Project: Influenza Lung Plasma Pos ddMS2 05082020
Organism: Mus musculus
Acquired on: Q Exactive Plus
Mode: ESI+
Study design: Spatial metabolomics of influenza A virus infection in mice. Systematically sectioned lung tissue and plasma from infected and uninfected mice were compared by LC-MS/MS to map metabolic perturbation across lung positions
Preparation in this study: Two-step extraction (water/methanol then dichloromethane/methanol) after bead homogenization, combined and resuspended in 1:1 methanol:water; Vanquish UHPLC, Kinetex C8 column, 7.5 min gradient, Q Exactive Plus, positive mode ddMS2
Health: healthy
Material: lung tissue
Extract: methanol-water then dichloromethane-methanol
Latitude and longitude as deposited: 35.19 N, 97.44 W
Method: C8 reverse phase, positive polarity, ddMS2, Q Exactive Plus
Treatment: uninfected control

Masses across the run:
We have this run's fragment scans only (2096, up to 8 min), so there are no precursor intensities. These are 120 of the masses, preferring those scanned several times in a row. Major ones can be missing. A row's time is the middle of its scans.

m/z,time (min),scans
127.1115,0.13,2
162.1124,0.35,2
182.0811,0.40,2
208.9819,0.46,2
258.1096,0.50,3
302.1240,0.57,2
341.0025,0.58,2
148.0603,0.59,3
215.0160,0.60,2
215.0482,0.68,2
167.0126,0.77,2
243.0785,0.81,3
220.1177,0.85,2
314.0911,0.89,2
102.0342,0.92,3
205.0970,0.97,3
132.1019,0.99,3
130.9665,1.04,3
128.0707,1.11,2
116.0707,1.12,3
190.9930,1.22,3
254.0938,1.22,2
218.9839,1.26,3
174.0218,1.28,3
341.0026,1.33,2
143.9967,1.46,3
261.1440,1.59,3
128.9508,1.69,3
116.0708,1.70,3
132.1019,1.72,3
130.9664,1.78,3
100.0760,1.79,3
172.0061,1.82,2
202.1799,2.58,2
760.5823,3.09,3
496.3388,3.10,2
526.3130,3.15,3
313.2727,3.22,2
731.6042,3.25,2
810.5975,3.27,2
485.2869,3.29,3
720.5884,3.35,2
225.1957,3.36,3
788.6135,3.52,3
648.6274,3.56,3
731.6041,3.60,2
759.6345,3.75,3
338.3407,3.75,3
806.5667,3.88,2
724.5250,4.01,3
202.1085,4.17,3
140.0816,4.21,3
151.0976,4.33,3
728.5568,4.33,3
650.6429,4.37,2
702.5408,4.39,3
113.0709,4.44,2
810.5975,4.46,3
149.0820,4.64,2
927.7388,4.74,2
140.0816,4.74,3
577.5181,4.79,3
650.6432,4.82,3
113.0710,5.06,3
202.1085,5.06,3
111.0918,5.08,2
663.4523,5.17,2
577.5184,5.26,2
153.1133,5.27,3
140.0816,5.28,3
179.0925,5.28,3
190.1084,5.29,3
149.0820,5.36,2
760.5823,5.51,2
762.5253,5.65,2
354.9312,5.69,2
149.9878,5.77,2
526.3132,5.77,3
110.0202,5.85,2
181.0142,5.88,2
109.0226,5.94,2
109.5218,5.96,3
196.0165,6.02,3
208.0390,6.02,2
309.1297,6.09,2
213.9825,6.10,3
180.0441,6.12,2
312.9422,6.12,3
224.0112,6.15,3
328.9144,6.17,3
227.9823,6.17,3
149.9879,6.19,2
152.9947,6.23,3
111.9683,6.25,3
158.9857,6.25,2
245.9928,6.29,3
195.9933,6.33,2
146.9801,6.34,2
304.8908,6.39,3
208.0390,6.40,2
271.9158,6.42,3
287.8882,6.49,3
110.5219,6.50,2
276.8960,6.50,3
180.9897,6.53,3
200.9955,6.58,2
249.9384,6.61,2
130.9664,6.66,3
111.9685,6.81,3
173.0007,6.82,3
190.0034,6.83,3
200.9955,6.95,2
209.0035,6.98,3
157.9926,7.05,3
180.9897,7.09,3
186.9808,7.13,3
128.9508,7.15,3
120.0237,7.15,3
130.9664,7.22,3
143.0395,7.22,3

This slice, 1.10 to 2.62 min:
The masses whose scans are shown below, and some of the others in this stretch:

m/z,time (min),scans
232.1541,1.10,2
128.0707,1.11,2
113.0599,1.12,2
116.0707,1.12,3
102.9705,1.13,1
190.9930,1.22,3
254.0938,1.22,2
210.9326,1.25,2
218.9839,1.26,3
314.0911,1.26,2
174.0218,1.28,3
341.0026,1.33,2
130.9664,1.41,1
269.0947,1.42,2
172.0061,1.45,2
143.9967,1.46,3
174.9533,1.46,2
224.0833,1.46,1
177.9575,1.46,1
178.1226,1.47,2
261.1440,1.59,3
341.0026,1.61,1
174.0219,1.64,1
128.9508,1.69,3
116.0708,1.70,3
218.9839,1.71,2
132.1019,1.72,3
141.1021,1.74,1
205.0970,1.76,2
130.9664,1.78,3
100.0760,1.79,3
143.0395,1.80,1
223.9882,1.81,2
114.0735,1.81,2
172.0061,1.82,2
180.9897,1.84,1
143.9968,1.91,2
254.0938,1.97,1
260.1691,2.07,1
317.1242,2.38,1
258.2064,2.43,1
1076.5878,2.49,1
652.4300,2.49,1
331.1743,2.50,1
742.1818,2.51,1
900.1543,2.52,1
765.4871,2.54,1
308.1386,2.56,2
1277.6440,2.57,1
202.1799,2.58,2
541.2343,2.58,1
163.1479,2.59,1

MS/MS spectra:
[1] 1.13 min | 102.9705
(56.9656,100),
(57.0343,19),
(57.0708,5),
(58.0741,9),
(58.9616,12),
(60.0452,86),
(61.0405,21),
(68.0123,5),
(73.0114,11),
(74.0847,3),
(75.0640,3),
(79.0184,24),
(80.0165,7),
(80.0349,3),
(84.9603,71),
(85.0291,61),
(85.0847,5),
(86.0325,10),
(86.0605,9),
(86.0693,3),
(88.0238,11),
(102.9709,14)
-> Neutral losses: H2O to 84.9603, CH2O2 to 56.9656. Formula: undetermined. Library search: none.

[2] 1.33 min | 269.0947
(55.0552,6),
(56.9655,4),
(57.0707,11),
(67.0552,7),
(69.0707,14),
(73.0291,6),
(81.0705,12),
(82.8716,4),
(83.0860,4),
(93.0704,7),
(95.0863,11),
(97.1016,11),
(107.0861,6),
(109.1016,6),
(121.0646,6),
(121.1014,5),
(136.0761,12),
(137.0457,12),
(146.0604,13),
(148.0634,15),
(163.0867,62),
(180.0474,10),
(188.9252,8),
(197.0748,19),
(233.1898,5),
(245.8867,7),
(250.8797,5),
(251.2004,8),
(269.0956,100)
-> C12H17N2O3S+; most likely C12H16N2O3S as [M+H]+. No structure assigned. Confidence 0.82.
Annotated peaks:
  55.0552: C4H7+
  57.0707: C4H9+
  67.0552: C5H7+
  69.0707: C5H9+
  73.0291: C3H5O2+
  81.0705: C6H9+
  83.0860: C6H11+
  93.0704: C7H9+
  95.0863: C7H11+
  97.1016: C7H13+
  107.0861: C8H11+
  109.1016: C8H13+
  121.0646: C8H9O+
  121.1014: C9H13+
  136.0761: C8H10NO+
  146.0604: C9H8NO+
  148.0634: C8H8N2O+•
  163.0867: C9H11N2O+
  197.0748: C9H13N2OS+ (loss of C3H4O2)
  269.0956: C12H17N2O3S+ precursor

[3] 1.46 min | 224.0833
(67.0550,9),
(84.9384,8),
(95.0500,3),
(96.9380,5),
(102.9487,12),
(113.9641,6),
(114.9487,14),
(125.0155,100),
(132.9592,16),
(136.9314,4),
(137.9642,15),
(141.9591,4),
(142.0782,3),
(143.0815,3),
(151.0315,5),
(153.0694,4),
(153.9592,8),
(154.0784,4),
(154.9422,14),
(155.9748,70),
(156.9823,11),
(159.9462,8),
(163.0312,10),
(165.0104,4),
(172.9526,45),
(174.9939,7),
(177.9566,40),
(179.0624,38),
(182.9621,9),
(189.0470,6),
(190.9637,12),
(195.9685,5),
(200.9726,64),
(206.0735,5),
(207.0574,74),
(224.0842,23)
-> Ion formula C12H15ClNO+; adduct and structure open. This scan alone may not settle the call. Much of the strong signal is not assigned to this ion.

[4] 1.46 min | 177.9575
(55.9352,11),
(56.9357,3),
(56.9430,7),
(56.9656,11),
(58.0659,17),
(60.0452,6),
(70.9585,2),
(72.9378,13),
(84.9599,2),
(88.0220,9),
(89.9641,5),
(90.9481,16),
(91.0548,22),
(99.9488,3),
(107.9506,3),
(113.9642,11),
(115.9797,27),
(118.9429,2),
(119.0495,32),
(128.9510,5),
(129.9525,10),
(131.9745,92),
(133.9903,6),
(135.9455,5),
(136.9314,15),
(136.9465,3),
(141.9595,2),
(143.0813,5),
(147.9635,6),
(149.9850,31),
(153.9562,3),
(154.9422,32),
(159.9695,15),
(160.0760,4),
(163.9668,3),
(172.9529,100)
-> Likely inorganic or metal-containing ion. Confidence 0.80.

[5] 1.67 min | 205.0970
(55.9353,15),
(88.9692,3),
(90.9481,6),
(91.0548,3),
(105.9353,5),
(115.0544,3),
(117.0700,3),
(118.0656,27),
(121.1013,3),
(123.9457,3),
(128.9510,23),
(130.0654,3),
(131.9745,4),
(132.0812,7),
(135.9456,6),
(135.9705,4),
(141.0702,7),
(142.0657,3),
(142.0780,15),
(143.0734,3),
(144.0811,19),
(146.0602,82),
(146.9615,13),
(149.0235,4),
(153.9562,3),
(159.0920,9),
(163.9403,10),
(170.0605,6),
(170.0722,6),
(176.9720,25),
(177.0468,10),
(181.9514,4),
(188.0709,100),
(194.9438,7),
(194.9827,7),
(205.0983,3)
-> Likely Tryptophan, NC(Cc1c[nH]c2ccccc12)C(=O)O (C11H12N2O2, [M+H]+). Confidence 0.82. Class: Indoles and derivatives.
Structure candidates for C11H12N2O2 [M+H]+, most likely first:
  Tryptophan, NC(Cc1c[nH]c2ccccc12)C(=O)O (0.82)
  not listed (0.18)
Annotated peaks:
  118.0656: C8H8N+ (loss of C3H5NO2)
  132.0812: C9H10N+ (loss of C2H3NO2)
  144.0811: C10H10N+ (loss of CH3NO2)
  146.0602: C9H8NO+ (loss of C2H5NO)
  159.0920: C10H11N2+ tryptophan immonium
  170.0605: C11H8NO+ (loss of H2O + NH3)
  188.0709: C11H10NO2+ (loss of NH3)
  205.0983: C11H13N2O2+ precursor

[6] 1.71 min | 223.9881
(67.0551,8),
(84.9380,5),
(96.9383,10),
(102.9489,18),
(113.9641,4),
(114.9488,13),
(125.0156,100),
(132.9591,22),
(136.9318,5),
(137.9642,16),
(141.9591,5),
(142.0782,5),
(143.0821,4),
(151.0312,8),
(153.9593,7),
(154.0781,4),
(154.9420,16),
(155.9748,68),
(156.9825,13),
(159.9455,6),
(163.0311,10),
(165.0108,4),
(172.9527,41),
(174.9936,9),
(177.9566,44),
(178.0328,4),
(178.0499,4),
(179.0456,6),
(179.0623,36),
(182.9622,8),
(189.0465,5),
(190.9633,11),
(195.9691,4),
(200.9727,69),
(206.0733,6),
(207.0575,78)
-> Likely inorganic or metal-containing ion. Confidence 0.80.

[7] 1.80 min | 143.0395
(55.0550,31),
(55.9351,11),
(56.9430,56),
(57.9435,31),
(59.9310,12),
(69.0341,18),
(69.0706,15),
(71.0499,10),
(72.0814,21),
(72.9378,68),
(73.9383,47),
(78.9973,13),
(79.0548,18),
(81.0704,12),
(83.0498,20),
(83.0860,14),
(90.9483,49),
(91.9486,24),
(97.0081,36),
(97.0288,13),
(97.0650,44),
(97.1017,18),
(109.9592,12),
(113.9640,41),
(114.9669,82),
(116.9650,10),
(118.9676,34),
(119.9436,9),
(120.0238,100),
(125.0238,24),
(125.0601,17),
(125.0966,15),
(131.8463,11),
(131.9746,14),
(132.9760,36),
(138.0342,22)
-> By mass alone: 97.0650 C6H9O+, 83.0498 C5H7O+, 81.0704 C6H9+, 79.0548 C6H7+, 71.0499 C4H7O+, 69.0706 C5H9+, 69.0341 C4H5O+, 55.0550 C4H7+. Formula: undetermined. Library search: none.

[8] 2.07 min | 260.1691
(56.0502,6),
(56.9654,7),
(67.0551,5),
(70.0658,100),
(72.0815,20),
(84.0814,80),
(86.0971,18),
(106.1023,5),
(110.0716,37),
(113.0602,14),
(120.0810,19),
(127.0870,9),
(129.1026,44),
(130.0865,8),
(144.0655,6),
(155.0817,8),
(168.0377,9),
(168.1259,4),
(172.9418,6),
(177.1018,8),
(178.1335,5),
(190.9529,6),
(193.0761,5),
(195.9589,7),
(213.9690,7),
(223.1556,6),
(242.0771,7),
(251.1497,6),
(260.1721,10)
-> By mass alone: 130.0865 C6H12NO2+, 113.0602 C6H9O2+, 86.0971 C5H12N+, 84.0814 C5H10N+, 72.0815 C4H10N+, 70.0658 C4H8N+, 67.0551 C5H7+, 56.0502 C3H6N+. Formula: undetermined. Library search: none.

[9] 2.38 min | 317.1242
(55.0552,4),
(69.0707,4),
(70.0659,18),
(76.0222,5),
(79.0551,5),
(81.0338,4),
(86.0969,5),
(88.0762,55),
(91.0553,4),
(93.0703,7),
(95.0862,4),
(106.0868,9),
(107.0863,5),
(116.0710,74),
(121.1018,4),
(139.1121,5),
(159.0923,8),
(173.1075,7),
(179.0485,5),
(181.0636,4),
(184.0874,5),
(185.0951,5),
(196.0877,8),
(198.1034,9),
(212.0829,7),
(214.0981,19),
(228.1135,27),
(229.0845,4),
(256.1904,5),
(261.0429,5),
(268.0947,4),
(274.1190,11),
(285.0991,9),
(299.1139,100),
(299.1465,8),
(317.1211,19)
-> C15H17N4O4+; most likely C15H16N4O4 as [M+H]+. No structure assigned. This scan alone may not settle the call. Confidence 0.73.
Annotated peaks:
  55.0552: C4H7+
  70.0659: C4H8N+
  79.0551: C6H7+
  86.0969: C5H12N+
  88.0762: C4H10NO+
  91.0553: C7H7+
  93.0703: C7H9+
  95.0862: C7H11+
  107.0863: C8H11+
  116.0710: C5H10NO2+
  121.1018: C9H13+
  159.0923: C10H11N2+
  173.1075: C11H13N2+
  184.0874: C11H10N3+
  196.0877: C12H10N3+
  198.1034: C12H12N3+
  212.0829: C12H10N3O+
  214.0981: C12H12N3O+
  228.1135: C13H14N3O+ (loss of C2H3NO3)
  274.1190: C14H16N3O3+ (loss of HNCO)
  285.0991: C14H13N4O3+ (loss of CH4O)
  299.1139: C15H15N4O3+ (loss of H2O)

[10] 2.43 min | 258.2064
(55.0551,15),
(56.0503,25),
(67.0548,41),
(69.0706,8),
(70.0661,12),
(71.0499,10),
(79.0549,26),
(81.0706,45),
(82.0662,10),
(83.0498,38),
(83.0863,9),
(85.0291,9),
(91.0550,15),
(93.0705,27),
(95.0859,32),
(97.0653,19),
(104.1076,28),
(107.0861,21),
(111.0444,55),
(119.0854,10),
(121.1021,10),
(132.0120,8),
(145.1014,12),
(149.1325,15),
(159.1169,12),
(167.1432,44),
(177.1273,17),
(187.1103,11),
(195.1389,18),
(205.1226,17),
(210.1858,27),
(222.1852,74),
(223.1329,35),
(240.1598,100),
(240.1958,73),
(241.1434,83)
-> Ion formula probably C14H28NO3+. Confidence 0.62.
Annotated peaks:
  55.0551: C4H7+
  56.0503: C3H6N+
  67.0548: C5H7+
  69.0706: C5H9+
  70.0661: C4H8N+
  71.0499: C4H7O+
  79.0549: C6H7+
  81.0706: C6H9+
  82.0662: C5H8N+
  83.0498: C5H7O+
  83.0863: C6H11+
  85.0291: C4H5O2+
  91.0550: C7H7+
  93.0705: C7H9+
  95.0859: C7H11+
  97.0653: C6H9O+
  104.1076: C5H14NO+
  107.0861: C8H11+
  111.0444: C6H7O2+
  119.0854: C9H11+
  121.1021: C9H13+
  145.1014: C11H13+
  149.1325: C11H17+
  159.1169: C12H15+
  167.1432: C11H19O+ (loss of C3H9NO2)
  177.1273: C12H17O+
  195.1389: C12H19O2+
  210.1858: C13H24NO+ (loss of CH4O2)
  222.1852: C14H24NO+ (loss of 2 H2O)
  240.1958: C14H26NO2+ (loss of H2O)

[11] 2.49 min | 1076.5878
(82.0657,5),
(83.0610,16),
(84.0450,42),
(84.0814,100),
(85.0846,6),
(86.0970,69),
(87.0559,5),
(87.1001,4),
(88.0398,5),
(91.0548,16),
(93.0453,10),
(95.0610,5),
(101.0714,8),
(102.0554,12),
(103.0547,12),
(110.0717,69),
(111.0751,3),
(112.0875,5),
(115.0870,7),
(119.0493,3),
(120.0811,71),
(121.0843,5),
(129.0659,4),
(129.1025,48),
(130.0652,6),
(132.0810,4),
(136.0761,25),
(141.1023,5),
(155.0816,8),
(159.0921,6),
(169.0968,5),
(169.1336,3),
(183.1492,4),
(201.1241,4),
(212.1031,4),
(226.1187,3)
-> By mass alone: 159.0921 C10H11N2+, 136.0761 C8H10NO+, 130.0652 C9H8N+, 129.1025 C6H13N2O+, 120.0811 C8H10N+, 115.0870 C5H11N2O+, 112.0875 C5H10N3+, 110.0717 C5H8N3+, 103.0547 C8H7+, 102.0554 C4H8NO2+, 101.0714 C4H9N2O+, 95.0610 C5H7N2+, 93.0453 C5H5N2+, 91.0548 C7H7+, 88.0398 C3H6NO2+, 86.0970 C5H12N+, 84.0814 C5H10N+, 84.0450 C4H6NO+, 83.0610 C4H7N2+, 82.0657 C5H8N+. Formula: undetermined. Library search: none.

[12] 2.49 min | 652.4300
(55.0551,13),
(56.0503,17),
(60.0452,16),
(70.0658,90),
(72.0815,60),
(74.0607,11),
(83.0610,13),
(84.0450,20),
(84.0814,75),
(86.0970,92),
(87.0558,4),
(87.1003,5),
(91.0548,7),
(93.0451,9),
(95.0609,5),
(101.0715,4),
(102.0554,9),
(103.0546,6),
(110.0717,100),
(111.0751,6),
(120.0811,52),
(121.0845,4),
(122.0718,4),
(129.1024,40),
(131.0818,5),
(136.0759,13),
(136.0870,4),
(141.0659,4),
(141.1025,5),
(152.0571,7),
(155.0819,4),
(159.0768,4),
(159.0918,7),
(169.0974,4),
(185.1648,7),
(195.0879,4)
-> By mass alone: 159.0918 C10H11N2+, 131.0818 C5H11N2O2+, 120.0811 C8H10N+, 110.0717 C5H8N3+, 103.0546 C8H7+, 102.0554 C4H8NO2+, 93.0451 C5H5N2+, 91.0548 C7H7+, 86.0970 C5H12N+, 84.0814 C5H10N+, 84.0450 C4H6NO+, 83.0610 C4H7N2+, 74.0607 C3H8NO+, 72.0815 C4H10N+, 70.0658 C4H8N+, 60.0452 C2H6NO+, 56.0503 C3H6N+, 55.0551 C4H7+. Formula candidates: C38H58N3O6+ 0.15. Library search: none.

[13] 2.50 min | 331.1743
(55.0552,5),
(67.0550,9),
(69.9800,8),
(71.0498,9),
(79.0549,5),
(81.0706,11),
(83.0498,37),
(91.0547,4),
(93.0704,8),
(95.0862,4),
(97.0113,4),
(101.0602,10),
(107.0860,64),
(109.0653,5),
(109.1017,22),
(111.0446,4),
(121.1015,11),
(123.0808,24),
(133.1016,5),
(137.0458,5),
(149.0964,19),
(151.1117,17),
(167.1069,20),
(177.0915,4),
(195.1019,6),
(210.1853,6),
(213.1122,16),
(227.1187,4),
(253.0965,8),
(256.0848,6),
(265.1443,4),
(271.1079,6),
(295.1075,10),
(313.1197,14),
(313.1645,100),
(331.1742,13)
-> Ion formula C16H27O7+; adduct and structure open. Confidence 0.96.
Annotated peaks:
  55.0552: C4H7+
  67.0550: C5H7+
  71.0498: C4H7O+
  79.0549: C6H7+
  81.0706: C6H9+
  83.0498: C5H7O+
  93.0704: C7H9+
  95.0862: C7H11+
  101.0602: C5H9O2+
  107.0860: C8H11+
  109.0653: C7H9O+
  109.1017: C8H13+
  121.1015: C9H13+
  123.0808: C8H11O+
  133.1016: C10H13+
  137.0458: C4H9O5+
  149.0964: C10H13O+
  151.1117: C10H15O+
  167.1069: C10H15O2+
  195.1019: C11H15O3+
  213.1122: C11H17O4+
  331.1742: C16H27O7+ precursor

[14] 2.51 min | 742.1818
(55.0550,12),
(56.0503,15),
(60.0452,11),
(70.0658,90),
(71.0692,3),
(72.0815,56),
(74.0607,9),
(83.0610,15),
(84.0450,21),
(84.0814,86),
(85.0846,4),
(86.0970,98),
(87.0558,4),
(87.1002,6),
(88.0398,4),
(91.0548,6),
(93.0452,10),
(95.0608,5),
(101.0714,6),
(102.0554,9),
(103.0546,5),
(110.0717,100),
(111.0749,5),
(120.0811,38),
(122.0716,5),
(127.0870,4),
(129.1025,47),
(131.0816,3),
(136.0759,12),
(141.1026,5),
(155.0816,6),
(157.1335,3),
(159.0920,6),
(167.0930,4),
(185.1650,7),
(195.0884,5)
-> By mass alone: 159.0920 C10H11N2+, 129.1025 C6H13N2O+, 120.0811 C8H10N+, 110.0717 C5H8N3+, 102.0554 C4H8NO2+, 101.0714 C4H9N2O+, 93.0452 C5H5N2+, 91.0548 C7H7+, 86.0970 C5H12N+, 84.0814 C5H10N+, 84.0450 C4H6NO+, 83.0610 C4H7N2+, 74.0607 C3H8NO+, 72.0815 C4H10N+, 70.0658 C4H8N+, 60.0452 C2H6NO+, 56.0503 C3H6N+, 55.0550 C4H7+. Formula: undetermined. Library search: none.

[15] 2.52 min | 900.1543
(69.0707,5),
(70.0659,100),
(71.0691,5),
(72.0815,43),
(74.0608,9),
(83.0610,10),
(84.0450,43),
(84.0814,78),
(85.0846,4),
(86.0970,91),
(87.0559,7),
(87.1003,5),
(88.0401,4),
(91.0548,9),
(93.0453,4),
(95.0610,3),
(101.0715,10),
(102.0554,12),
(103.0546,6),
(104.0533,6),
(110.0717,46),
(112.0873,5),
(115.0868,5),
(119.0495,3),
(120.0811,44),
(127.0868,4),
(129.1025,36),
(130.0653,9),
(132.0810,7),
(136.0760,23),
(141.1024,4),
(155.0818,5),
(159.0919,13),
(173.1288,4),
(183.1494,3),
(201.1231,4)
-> By mass alone: 159.0919 C10H11N2+, 136.0760 C8H10NO+, 132.0810 C9H10N+, 130.0653 C9H8N+, 129.1025 C6H13N2O+, 120.0811 C8H10N+, 112.0873 C5H10N3+, 110.0717 C5H8N3+, 103.0546 C8H7+, 102.0554 C4H8NO2+, 101.0715 C4H9N2O+, 91.0548 C7H7+, 87.0559 C3H7N2O+, 86.0970 C5H12N+, 84.0814 C5H10N+, 84.0450 C4H6NO+, 83.0610 C4H7N2+, 74.0608 C3H8NO+, 72.0815 C4H10N+, 70.0659 C4H8N+. Formula: undetermined. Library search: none.

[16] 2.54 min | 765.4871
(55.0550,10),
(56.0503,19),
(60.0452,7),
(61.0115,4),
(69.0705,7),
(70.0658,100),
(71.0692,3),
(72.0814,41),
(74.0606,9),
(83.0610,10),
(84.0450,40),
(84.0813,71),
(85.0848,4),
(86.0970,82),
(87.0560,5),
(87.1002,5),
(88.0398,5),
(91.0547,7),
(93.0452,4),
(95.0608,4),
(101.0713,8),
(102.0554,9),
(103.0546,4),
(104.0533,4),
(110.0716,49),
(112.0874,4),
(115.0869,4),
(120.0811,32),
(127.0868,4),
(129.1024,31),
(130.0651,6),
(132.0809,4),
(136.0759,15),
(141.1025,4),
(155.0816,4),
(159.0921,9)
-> By mass alone: 159.0921 C10H11N2+, 130.0651 C9H8N+, 120.0811 C8H10N+, 110.0716 C5H8N3+, 102.0554 C4H8NO2+, 101.0713 C4H9N2O+, 91.0547 C7H7+, 87.0560 C3H7N2O+, 86.0970 C5H12N+, 84.0813 C5H10N+, 84.0450 C4H6NO+, 83.0610 C4H7N2+, 74.0606 C3H8NO+, 72.0814 C4H10N+, 70.0658 C4H8N+, 69.0705 C5H9+, 60.0452 C2H6NO+, 56.0503 C3H6N+, 55.0550 C4H7+. Formula: undetermined. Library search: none.

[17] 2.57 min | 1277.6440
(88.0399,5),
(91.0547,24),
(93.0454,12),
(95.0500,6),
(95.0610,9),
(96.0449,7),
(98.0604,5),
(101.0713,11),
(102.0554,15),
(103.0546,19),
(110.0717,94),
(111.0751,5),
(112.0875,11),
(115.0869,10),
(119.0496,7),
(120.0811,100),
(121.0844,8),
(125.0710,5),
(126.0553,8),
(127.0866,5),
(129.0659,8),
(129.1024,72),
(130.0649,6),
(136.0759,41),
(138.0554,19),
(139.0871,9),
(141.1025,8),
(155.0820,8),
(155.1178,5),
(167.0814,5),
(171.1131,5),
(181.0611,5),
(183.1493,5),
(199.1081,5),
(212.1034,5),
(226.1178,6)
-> By mass alone: 155.0820 C7H11N2O2+, 139.0871 C7H11N2O+, 138.0554 C7H8NO2+, 129.0659 C5H9N2O2+, 126.0553 C6H8NO2+, 120.0811 C8H10N+, 115.0869 C5H11N2O+, 112.0875 C5H10N3+, 110.0717 C5H8N3+, 103.0546 C8H7+, 102.0554 C4H8NO2+, 101.0713 C4H9N2O+, 96.0449 C5H6NO+, 95.0610 C5H7N2+, 95.0500 C6H7O+, 93.0454 C5H5N2+, 91.0547 C7H7+, 88.0399 C3H6NO2+. Formula: undetermined. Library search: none.

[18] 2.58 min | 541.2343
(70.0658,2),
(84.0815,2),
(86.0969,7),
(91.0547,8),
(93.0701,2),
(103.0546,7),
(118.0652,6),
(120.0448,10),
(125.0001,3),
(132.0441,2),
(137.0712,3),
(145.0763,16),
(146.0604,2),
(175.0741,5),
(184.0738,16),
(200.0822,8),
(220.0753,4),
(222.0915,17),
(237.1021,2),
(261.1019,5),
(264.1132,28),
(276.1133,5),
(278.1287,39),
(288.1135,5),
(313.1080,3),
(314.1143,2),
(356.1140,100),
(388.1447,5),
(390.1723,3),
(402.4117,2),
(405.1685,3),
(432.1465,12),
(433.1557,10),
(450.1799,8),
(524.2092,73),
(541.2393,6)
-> By mass alone: 145.0763 C9H9N2+, 118.0652 C8H8N+, 103.0546 C8H7+, 91.0547 C7H7+, 86.0969 C5H12N+. Formula: undetermined. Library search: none.

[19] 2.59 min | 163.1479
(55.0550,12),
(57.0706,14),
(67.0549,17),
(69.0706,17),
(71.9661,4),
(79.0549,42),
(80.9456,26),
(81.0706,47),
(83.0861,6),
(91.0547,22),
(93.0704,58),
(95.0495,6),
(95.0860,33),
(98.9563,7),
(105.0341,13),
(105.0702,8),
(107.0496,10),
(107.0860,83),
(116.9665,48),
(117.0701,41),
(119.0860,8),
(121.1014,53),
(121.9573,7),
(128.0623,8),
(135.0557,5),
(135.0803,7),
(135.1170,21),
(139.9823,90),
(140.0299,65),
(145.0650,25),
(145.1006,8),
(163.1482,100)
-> Ion formula C12H19+; adduct and structure open. Confidence 0.96.
Annotated peaks:
  55.0550: C4H7+
  57.0706: C4H9+
  67.0549: C5H7+ (loss of C7H12)
  69.0706: C5H9+ (loss of C7H10)
  79.0549: C6H7+ (loss of C6H12)
  81.0706: C6H9+ (loss of C6H10)
  83.0861: C6H11+ (loss of C6H8)
  91.0547: C7H7+ (loss of C5H12)
  93.0704: C7H9+ (loss of C5H10)
  95.0860: C7H11+ (loss of C5H8)
  105.0702: C8H9+ (loss of C4H10)
  107.0860: C8H11+ (loss of C4H8)
  119.0860: C9H11+ (loss of C3H8)
  121.1014: C9H13+ (loss of C3H6)
  135.1170: C10H15+ (loss of C2H4)
  163.1482: C12H19+ precursor

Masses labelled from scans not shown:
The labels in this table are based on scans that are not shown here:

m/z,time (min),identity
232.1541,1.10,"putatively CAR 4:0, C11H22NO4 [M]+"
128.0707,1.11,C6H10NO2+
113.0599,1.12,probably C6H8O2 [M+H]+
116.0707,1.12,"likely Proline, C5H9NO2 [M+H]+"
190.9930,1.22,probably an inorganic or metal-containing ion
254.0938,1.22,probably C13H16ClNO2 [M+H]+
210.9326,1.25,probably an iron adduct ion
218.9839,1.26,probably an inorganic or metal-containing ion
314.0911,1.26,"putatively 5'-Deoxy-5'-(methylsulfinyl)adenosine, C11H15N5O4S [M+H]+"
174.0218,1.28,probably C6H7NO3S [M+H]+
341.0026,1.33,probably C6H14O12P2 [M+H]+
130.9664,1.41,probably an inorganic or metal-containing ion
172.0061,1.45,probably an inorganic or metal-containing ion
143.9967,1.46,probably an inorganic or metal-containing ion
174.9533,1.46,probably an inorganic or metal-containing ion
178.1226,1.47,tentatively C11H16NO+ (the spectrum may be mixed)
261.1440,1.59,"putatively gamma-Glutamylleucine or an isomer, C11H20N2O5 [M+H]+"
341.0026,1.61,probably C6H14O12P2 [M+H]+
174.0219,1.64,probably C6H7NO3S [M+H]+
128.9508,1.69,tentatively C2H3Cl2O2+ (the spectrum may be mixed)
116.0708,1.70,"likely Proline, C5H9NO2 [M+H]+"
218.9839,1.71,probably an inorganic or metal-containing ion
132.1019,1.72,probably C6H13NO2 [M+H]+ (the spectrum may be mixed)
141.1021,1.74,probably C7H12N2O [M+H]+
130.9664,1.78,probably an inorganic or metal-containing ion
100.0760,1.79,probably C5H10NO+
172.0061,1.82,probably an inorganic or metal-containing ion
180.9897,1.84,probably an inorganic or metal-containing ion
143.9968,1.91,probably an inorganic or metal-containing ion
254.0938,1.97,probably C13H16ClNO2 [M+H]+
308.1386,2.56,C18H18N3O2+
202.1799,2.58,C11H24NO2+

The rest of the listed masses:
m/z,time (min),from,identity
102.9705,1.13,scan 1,unassigned
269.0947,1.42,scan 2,probably C12H16N2O3S [M+H]+
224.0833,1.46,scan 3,probably C12H15ClNO+ (the spectrum may be mixed)
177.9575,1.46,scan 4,probably an inorganic or metal-containing ion
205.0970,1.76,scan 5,"likely Tryptophan, C11H12N2O2 [M+H]+"
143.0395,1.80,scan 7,unassigned
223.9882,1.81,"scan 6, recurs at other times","probably an inorganic or metal-containing ion (perhaps background, or a peak's tail)"
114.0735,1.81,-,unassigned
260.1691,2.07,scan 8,unassigned
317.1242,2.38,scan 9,probably C15H16N4O4 [M+H]+
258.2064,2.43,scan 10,tentatively C14H28NO3+
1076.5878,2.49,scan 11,unassigned
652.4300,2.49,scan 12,unassigned
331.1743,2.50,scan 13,C16H27O7+
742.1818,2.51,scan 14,unassigned
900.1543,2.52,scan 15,unassigned
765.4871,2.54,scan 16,unassigned
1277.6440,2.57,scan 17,unassigned
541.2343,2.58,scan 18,unassigned
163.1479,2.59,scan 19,C12H19+